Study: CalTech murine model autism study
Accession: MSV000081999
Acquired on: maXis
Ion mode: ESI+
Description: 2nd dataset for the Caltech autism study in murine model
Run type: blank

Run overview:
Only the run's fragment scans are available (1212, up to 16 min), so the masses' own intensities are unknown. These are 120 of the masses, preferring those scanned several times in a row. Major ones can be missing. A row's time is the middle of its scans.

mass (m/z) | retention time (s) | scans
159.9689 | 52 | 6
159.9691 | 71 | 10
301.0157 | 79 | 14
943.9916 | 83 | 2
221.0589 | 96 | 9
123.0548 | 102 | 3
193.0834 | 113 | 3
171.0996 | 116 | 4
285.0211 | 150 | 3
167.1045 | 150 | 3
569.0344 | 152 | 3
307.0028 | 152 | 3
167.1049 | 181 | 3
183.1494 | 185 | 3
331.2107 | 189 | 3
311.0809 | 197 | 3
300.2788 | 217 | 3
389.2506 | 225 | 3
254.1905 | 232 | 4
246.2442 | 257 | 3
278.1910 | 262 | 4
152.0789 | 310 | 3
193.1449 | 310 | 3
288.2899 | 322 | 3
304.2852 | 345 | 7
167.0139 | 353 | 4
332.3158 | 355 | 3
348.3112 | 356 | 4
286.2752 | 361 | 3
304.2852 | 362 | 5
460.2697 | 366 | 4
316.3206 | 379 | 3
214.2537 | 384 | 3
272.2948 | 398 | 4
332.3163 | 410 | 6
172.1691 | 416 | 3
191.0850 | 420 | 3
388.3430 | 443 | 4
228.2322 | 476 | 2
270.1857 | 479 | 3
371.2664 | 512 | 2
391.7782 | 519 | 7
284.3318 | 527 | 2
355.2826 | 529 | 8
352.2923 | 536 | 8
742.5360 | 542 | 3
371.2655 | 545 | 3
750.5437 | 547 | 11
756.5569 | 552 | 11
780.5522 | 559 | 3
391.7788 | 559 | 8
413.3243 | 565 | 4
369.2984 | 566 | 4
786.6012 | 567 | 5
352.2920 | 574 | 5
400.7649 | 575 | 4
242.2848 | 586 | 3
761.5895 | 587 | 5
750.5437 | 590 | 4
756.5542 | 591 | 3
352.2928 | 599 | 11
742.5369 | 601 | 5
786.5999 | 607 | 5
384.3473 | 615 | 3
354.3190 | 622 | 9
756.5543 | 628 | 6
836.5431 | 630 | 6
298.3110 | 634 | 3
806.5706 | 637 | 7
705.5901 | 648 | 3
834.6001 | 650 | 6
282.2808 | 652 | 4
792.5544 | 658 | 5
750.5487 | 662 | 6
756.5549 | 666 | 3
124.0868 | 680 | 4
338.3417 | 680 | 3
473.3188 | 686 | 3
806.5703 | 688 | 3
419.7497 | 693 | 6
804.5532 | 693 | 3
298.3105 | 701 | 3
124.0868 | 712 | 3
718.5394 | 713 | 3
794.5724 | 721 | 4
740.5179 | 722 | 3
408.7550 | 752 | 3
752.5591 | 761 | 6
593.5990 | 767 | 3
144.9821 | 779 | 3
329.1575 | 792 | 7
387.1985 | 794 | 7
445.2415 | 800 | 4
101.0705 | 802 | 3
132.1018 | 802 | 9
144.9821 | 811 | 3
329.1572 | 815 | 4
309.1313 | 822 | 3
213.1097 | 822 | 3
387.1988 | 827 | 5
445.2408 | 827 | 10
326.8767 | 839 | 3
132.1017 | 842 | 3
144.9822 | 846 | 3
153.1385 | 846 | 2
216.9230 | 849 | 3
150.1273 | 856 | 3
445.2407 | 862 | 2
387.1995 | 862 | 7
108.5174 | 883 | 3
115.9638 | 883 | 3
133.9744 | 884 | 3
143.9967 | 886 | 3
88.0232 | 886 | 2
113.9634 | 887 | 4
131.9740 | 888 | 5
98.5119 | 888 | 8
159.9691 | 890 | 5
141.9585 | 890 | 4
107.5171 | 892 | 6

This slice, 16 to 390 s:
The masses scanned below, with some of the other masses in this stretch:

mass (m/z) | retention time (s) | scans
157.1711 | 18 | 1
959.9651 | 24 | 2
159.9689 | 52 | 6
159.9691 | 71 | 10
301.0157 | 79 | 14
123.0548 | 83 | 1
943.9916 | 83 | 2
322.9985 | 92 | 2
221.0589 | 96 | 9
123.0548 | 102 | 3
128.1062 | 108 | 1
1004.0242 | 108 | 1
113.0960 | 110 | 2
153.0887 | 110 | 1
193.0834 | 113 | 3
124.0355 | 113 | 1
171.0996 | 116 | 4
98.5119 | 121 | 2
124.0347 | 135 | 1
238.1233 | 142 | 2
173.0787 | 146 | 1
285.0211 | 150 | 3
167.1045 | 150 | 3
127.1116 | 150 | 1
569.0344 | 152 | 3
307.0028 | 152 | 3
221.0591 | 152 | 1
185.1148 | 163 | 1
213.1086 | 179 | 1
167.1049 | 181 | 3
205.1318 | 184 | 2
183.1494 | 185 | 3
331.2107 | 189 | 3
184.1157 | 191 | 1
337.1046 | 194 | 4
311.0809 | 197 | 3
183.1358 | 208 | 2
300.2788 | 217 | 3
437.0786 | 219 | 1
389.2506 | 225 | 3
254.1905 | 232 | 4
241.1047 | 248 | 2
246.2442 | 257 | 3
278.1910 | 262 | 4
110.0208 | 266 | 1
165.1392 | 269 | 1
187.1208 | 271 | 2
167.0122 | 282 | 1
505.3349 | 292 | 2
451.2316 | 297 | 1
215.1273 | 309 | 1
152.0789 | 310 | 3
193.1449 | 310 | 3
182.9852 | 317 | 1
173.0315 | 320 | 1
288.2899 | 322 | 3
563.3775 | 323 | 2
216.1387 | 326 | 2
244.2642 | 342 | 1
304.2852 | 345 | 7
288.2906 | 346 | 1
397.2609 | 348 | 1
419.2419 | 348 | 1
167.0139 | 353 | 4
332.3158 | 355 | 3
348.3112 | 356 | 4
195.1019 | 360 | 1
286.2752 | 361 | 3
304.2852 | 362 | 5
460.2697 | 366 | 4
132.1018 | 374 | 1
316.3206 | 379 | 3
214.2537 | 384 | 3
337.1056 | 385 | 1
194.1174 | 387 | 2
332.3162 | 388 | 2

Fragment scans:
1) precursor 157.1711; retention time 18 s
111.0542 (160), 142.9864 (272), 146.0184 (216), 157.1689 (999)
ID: Ion formula probably C9H21N2+. This scan alone may not settle the call.

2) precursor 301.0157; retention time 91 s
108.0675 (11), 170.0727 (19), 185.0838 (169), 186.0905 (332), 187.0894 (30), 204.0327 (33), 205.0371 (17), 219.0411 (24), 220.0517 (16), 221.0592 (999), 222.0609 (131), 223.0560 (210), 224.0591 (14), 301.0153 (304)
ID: Precursor loses SO3 to 221.0592. Tentative formulas, best first: C10H10ClN4O3S+ 0.12.

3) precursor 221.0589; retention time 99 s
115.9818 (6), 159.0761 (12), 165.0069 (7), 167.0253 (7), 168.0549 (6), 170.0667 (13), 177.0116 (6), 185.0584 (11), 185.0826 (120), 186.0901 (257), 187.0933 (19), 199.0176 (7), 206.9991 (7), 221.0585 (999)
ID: Likely formula C10H9ClN4 ([M+H]+, ion C10H10ClN4+).
Peak formulas, by exact mass:
  185.0826 = C10H9N4+ (HCl lost)
  221.0585 = C10H10ClN4+ precursor

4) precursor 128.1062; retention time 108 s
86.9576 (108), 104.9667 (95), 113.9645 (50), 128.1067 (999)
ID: Ion formula probably C7H14NO+.

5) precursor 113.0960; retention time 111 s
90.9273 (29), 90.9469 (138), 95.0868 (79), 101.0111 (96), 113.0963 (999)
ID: Likely formula C7H12O ([M+H]+, ion C7H13O+).

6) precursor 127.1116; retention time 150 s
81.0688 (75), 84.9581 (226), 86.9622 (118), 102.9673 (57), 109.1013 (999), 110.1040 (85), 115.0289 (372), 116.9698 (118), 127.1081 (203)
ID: Likely formula C8H14O ([M+H]+, ion C8H15O+).
Peak formulas, by exact mass:
  81.0688 = C6H9+ (C2H6O lost)
  109.1013 = C8H13+ (H2O lost)

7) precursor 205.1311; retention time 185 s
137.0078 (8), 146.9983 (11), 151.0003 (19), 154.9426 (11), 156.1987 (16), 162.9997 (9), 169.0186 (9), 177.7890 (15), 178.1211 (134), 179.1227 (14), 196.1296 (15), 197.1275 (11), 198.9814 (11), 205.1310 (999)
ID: Composition C10H18N2NaO+; not identified further. This scan alone may not settle the call.
Peak formulas, by exact mass:
  178.1211 = C9H17NNaO+ (HCN lost)
  205.1310 = C10H18N2NaO+ precursor

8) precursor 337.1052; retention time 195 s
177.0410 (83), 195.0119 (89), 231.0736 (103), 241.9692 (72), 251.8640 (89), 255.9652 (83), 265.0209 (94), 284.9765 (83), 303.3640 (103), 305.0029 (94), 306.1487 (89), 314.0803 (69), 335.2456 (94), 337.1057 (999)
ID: Composition C18H18NaO5+; not identified further. This ion alone may not settle the call.

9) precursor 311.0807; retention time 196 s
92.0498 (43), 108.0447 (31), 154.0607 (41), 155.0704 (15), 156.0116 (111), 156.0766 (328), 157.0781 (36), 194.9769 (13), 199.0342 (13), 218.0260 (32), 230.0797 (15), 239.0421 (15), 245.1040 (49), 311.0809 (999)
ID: Likely Sulfadimethoxine, COc1cc(NS(=O)(=O)c2ccc(N)cc2)nc(OC)n1 (C12H14N4O4S, [M+H]+).
Ranked candidates for C12H14N4O4S [M+H]+:
  0.76 Sulfadimethoxine, COc1cc(NS(=O)(=O)c2ccc(N)cc2)nc(OC)n1
  0.09 sulphamoprine, COc1cc(OC)nc(NS(=O)(=O)c2ccc(N)cc2)n1
  0.05 Sulfadoxine, COc1ncnc(NS(=O)(=O)c2ccc(N)cc2)c1OC
  0.10 something else
Peak formulas, by exact mass:
  92.0498 = C6H6N+
  108.0447 = C6H6NO+
  154.0607 = C6H8N3O2+
  155.0704 = C8H11O3+
  156.0116 = C6H6NO2S+
  156.0766 = C6H10N3O2+
  218.0260 = C11H8NO2S+ (CH7N3O2 lost)
  245.1040 = C12H13N4O2+ (H2O2S lost)
  311.0809 = C12H15N4O4S+ precursor

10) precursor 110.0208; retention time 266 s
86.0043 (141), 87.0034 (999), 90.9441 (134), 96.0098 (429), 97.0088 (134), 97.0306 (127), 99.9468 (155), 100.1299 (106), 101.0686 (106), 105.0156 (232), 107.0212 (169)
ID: Reads as inorganic or metal-containing ion. This scan alone may not settle the call.

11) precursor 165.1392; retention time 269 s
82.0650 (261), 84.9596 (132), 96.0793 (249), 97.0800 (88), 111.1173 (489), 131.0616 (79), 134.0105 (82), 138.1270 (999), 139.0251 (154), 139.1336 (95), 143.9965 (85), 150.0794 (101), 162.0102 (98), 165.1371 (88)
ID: Ion formula probably C10H17N2+. This scan alone may not settle the call.
Ranked candidates for C10H16N2 [M+H]+:
  0.08 2,2,5,5-tetramethylhexanedinitrile, CC(C)(C#N)CCC(C)(C)C#N
  0.06 2,5-diisocyano-2,5-dimethylhexane, [C-]#[N+]C(C)(C)CCC(C)(C)[N+]#[C-]
  0.86 something else
Peak formulas, by exact mass:
  82.0650 = C5H8N+ (C5H9N lost)
  96.0793 = C6H10N+ (C4H7N lost)
  111.1173 = C8H15+ (C2H2N2 lost)
  138.1270 = C9H16N+ (HCN lost)
  165.1371 = C10H17N2+ precursor

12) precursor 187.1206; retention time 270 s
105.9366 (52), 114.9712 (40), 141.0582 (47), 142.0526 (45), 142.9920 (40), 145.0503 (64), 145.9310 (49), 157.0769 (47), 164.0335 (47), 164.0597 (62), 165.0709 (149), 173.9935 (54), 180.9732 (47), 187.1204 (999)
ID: Ion formula probably C10H16N2Na+. This ion alone may not settle the call.

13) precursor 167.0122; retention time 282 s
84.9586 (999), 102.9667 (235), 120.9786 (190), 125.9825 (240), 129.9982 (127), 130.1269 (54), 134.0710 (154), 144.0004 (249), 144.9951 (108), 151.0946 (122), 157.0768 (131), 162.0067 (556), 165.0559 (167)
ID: Reads as inorganic or metal-containing ion.

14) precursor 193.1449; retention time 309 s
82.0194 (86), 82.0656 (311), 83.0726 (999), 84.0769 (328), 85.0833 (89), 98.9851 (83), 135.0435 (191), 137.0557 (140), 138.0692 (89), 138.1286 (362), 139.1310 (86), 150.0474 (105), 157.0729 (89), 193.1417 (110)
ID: Unknown.

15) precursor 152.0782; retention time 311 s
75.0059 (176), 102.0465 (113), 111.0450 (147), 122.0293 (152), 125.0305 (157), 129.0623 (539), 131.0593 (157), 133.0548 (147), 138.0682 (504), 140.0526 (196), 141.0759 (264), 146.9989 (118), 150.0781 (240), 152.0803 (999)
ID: Unassigned.

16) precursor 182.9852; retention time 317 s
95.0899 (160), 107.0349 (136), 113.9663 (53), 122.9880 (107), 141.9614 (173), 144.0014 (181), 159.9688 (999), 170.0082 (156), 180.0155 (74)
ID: Reads as inorganic or metal-containing ion.

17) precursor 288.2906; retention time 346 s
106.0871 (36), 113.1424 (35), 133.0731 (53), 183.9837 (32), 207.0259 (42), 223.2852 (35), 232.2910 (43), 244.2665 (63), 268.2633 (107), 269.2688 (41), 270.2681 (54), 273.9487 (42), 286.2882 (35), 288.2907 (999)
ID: Ion formula probably C17H38NO2+.

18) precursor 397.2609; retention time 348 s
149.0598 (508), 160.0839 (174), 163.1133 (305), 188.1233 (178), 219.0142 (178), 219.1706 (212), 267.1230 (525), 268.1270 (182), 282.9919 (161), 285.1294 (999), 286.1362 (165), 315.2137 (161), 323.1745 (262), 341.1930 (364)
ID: Ion formula probably C22H37O6+. This scan alone may not settle the call. Much of the strong signal is not assigned to this ion.

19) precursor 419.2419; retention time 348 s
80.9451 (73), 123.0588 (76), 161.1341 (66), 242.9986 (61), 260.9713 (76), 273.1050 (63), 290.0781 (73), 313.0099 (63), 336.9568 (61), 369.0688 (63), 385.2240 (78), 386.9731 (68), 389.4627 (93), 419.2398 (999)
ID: Ion formula probably C22H36NaO6+. This ion alone may not settle the call.

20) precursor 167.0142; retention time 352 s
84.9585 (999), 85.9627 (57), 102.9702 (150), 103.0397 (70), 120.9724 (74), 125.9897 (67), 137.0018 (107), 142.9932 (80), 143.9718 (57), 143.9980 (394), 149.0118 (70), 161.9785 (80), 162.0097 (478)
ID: Probably not a sample metabolite as such: manganese adduct ion, MnC6H10NO+.

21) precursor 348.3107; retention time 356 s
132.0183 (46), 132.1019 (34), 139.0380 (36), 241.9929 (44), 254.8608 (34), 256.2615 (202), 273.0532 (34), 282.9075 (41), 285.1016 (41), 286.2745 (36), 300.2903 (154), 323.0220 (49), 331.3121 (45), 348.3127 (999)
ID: Ion formula probably C19H42NO4+.

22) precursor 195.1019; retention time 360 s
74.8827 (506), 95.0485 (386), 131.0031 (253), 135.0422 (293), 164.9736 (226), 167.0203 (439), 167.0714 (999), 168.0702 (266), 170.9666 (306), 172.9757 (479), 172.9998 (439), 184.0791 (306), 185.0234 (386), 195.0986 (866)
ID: Likely formula C11H14O3 ([M+H]+, ion C11H15O3+).

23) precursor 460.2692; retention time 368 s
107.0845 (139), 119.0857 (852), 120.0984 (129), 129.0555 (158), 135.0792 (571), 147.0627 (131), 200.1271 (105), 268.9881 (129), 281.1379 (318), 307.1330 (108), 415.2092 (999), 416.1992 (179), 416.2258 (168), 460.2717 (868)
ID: Precursor loses C2H7N to 415.2092.

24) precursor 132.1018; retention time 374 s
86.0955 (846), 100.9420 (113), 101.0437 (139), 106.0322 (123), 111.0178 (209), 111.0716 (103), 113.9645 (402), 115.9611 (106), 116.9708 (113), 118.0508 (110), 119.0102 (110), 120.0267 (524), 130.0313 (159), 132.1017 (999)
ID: Likely formula C6H13NO2 ([M+H]+, ion C6H14NO2+).

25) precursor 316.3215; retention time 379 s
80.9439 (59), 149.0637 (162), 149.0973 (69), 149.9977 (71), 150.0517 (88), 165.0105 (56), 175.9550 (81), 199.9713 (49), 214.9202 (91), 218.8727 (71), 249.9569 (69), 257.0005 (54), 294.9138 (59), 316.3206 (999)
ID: Ion formula probably C19H42NO2+. This scan alone may not settle the call.

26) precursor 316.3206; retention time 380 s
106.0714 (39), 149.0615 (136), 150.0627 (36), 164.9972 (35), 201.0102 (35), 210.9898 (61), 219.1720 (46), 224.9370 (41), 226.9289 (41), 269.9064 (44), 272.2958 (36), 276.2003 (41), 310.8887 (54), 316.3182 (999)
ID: Ion formula probably C19H42NO2+. This scan alone may not settle the call.

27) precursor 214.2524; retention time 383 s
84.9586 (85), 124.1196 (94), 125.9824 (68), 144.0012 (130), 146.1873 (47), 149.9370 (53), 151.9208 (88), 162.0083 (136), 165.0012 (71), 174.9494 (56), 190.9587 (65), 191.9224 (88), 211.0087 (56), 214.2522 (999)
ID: Ion formula probably C14H32N+.

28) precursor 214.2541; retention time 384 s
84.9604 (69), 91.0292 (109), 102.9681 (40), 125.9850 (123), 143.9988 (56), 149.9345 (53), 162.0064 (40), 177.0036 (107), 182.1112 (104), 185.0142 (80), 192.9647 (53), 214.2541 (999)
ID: Ion formula probably C14H32N+. This scan alone may not settle the call.

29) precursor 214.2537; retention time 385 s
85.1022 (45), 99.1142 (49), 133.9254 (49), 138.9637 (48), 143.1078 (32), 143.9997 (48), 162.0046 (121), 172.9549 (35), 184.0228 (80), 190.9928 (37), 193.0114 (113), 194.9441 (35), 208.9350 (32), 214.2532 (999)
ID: Ion formula probably C14H32N+. This scan alone may not settle the call.

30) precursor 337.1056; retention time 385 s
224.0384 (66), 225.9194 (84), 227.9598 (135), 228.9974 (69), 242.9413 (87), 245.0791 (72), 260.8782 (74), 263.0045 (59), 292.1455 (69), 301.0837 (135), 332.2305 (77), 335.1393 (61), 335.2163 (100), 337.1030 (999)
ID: Precursor loses 2 H2O to 301.0837.

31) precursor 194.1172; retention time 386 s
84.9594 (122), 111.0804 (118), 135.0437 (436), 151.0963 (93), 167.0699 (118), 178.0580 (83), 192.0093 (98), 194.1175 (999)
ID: Ion formula probably C11H16NO2+.
Peak formulas, by exact mass:
  111.0804 = C7H11O+ (C4H5NO lost)
  135.0437 = C8H7O2+ (C3H9N lost)
  194.1175 = C11H16NO2+ precursor

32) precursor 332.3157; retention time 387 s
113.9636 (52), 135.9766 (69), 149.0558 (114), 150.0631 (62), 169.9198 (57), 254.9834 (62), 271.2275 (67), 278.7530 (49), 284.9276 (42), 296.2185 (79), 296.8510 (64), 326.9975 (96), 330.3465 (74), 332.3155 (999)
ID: Ion formula probably C19H42NO3+. This scan alone may not settle the call.

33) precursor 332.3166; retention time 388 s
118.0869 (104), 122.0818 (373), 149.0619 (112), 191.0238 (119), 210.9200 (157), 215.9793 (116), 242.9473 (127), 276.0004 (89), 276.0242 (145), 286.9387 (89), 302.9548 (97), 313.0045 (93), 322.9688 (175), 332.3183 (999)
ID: Ion formula probably C19H42NO3+. This scan alone may not settle the call.

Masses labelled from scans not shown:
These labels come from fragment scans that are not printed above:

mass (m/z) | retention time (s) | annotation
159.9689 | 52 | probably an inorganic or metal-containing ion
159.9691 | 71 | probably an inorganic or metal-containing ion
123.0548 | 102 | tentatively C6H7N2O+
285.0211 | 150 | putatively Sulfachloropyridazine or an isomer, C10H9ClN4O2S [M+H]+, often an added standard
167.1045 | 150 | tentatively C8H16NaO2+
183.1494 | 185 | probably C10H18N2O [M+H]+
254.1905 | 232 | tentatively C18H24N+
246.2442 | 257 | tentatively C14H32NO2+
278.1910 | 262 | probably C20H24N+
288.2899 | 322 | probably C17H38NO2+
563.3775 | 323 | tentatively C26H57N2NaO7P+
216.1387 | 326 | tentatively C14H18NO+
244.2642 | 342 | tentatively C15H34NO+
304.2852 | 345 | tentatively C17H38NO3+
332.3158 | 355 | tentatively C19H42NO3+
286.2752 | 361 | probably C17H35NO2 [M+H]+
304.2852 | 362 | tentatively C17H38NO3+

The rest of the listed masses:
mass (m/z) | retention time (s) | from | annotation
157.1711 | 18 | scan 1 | tentatively C9H21N2+
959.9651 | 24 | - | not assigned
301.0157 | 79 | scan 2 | not assigned
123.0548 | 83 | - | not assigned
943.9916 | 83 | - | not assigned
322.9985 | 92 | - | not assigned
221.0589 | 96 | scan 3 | probably C10H9ClN4 [M+H]+
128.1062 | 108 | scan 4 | tentatively C7H14NO+
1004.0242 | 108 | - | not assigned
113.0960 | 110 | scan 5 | probably C7H12O [M+H]+
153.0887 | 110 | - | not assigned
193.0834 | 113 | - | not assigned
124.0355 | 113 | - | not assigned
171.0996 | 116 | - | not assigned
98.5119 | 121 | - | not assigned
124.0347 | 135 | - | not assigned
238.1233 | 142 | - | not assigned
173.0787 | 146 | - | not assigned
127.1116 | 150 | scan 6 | probably C8H14O [M+H]+
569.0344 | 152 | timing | probably [2M+H]+ of the molecule that gives 285.0211 (putatively Sulfachloropyridazine or an isomer), often an added standard
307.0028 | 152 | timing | probably [M+Na]+ of the molecule that gives 285.0211 (putatively Sulfachloropyridazine or an isomer), often an added standard
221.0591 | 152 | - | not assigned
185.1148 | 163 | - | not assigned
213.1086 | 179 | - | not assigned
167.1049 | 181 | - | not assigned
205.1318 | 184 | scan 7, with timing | probably [M+Na]+ of the molecule that gives 183.1494 (C10H18N2O)
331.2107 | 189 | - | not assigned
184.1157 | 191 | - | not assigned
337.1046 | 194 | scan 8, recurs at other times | probably C18H18NaO5+ (perhaps background, or a peak's tail)
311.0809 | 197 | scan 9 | likely Sulfadimethoxine, C12H14N4O4S [M+H]+, often an added standard
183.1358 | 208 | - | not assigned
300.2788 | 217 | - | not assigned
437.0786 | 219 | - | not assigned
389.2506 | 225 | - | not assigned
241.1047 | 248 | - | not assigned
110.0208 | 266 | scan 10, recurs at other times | probably an inorganic or metal-containing ion (perhaps background, or a peak's tail)
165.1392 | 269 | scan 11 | tentatively C10H17N2+
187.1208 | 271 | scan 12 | tentatively C10H16N2Na+
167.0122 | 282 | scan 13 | probably an inorganic or metal-containing ion
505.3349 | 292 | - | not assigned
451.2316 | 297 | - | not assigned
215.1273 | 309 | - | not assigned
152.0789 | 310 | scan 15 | not assigned
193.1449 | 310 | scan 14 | not assigned
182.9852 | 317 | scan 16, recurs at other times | probably an inorganic or metal-containing ion (perhaps background, or a peak's tail)
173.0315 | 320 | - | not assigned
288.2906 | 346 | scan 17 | tentatively C17H38NO2+
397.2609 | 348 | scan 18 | tentatively C22H37O6+ (the spectrum may be mixed)
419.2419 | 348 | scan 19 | tentatively C22H36NaO6+
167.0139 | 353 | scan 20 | probably a manganese adduct ion
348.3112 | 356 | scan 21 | tentatively C19H42NO4+
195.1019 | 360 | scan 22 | probably C11H14O3 [M+H]+
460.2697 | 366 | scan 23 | not assigned
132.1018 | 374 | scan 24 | probably C6H13NO2 [M+H]+
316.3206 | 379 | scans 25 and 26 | tentatively C19H42NO2+
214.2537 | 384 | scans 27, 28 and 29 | tentatively C14H32N+
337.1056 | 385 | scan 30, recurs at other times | not assigned (perhaps background, or a peak's tail)
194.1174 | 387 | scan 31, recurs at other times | tentatively C11H16NO2+ (perhaps background, or a peak's tail)
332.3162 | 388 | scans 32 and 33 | tentatively C19H42NO3+

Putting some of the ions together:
- At 150 s, 3 masses probably come from one molecule, putatively Sulfachloropyridazine or an isomer (C10H9ClN4O2S), often an added standard: 285.0211 [M+H]+, 307.0028 [M+Na]+ and 569.0344 [2M+H]+.
- At 185 s, 2 masses probably come from one molecule, C10H18N2O: 183.1494 [M+H]+ and 205.1318 [M+Na]+.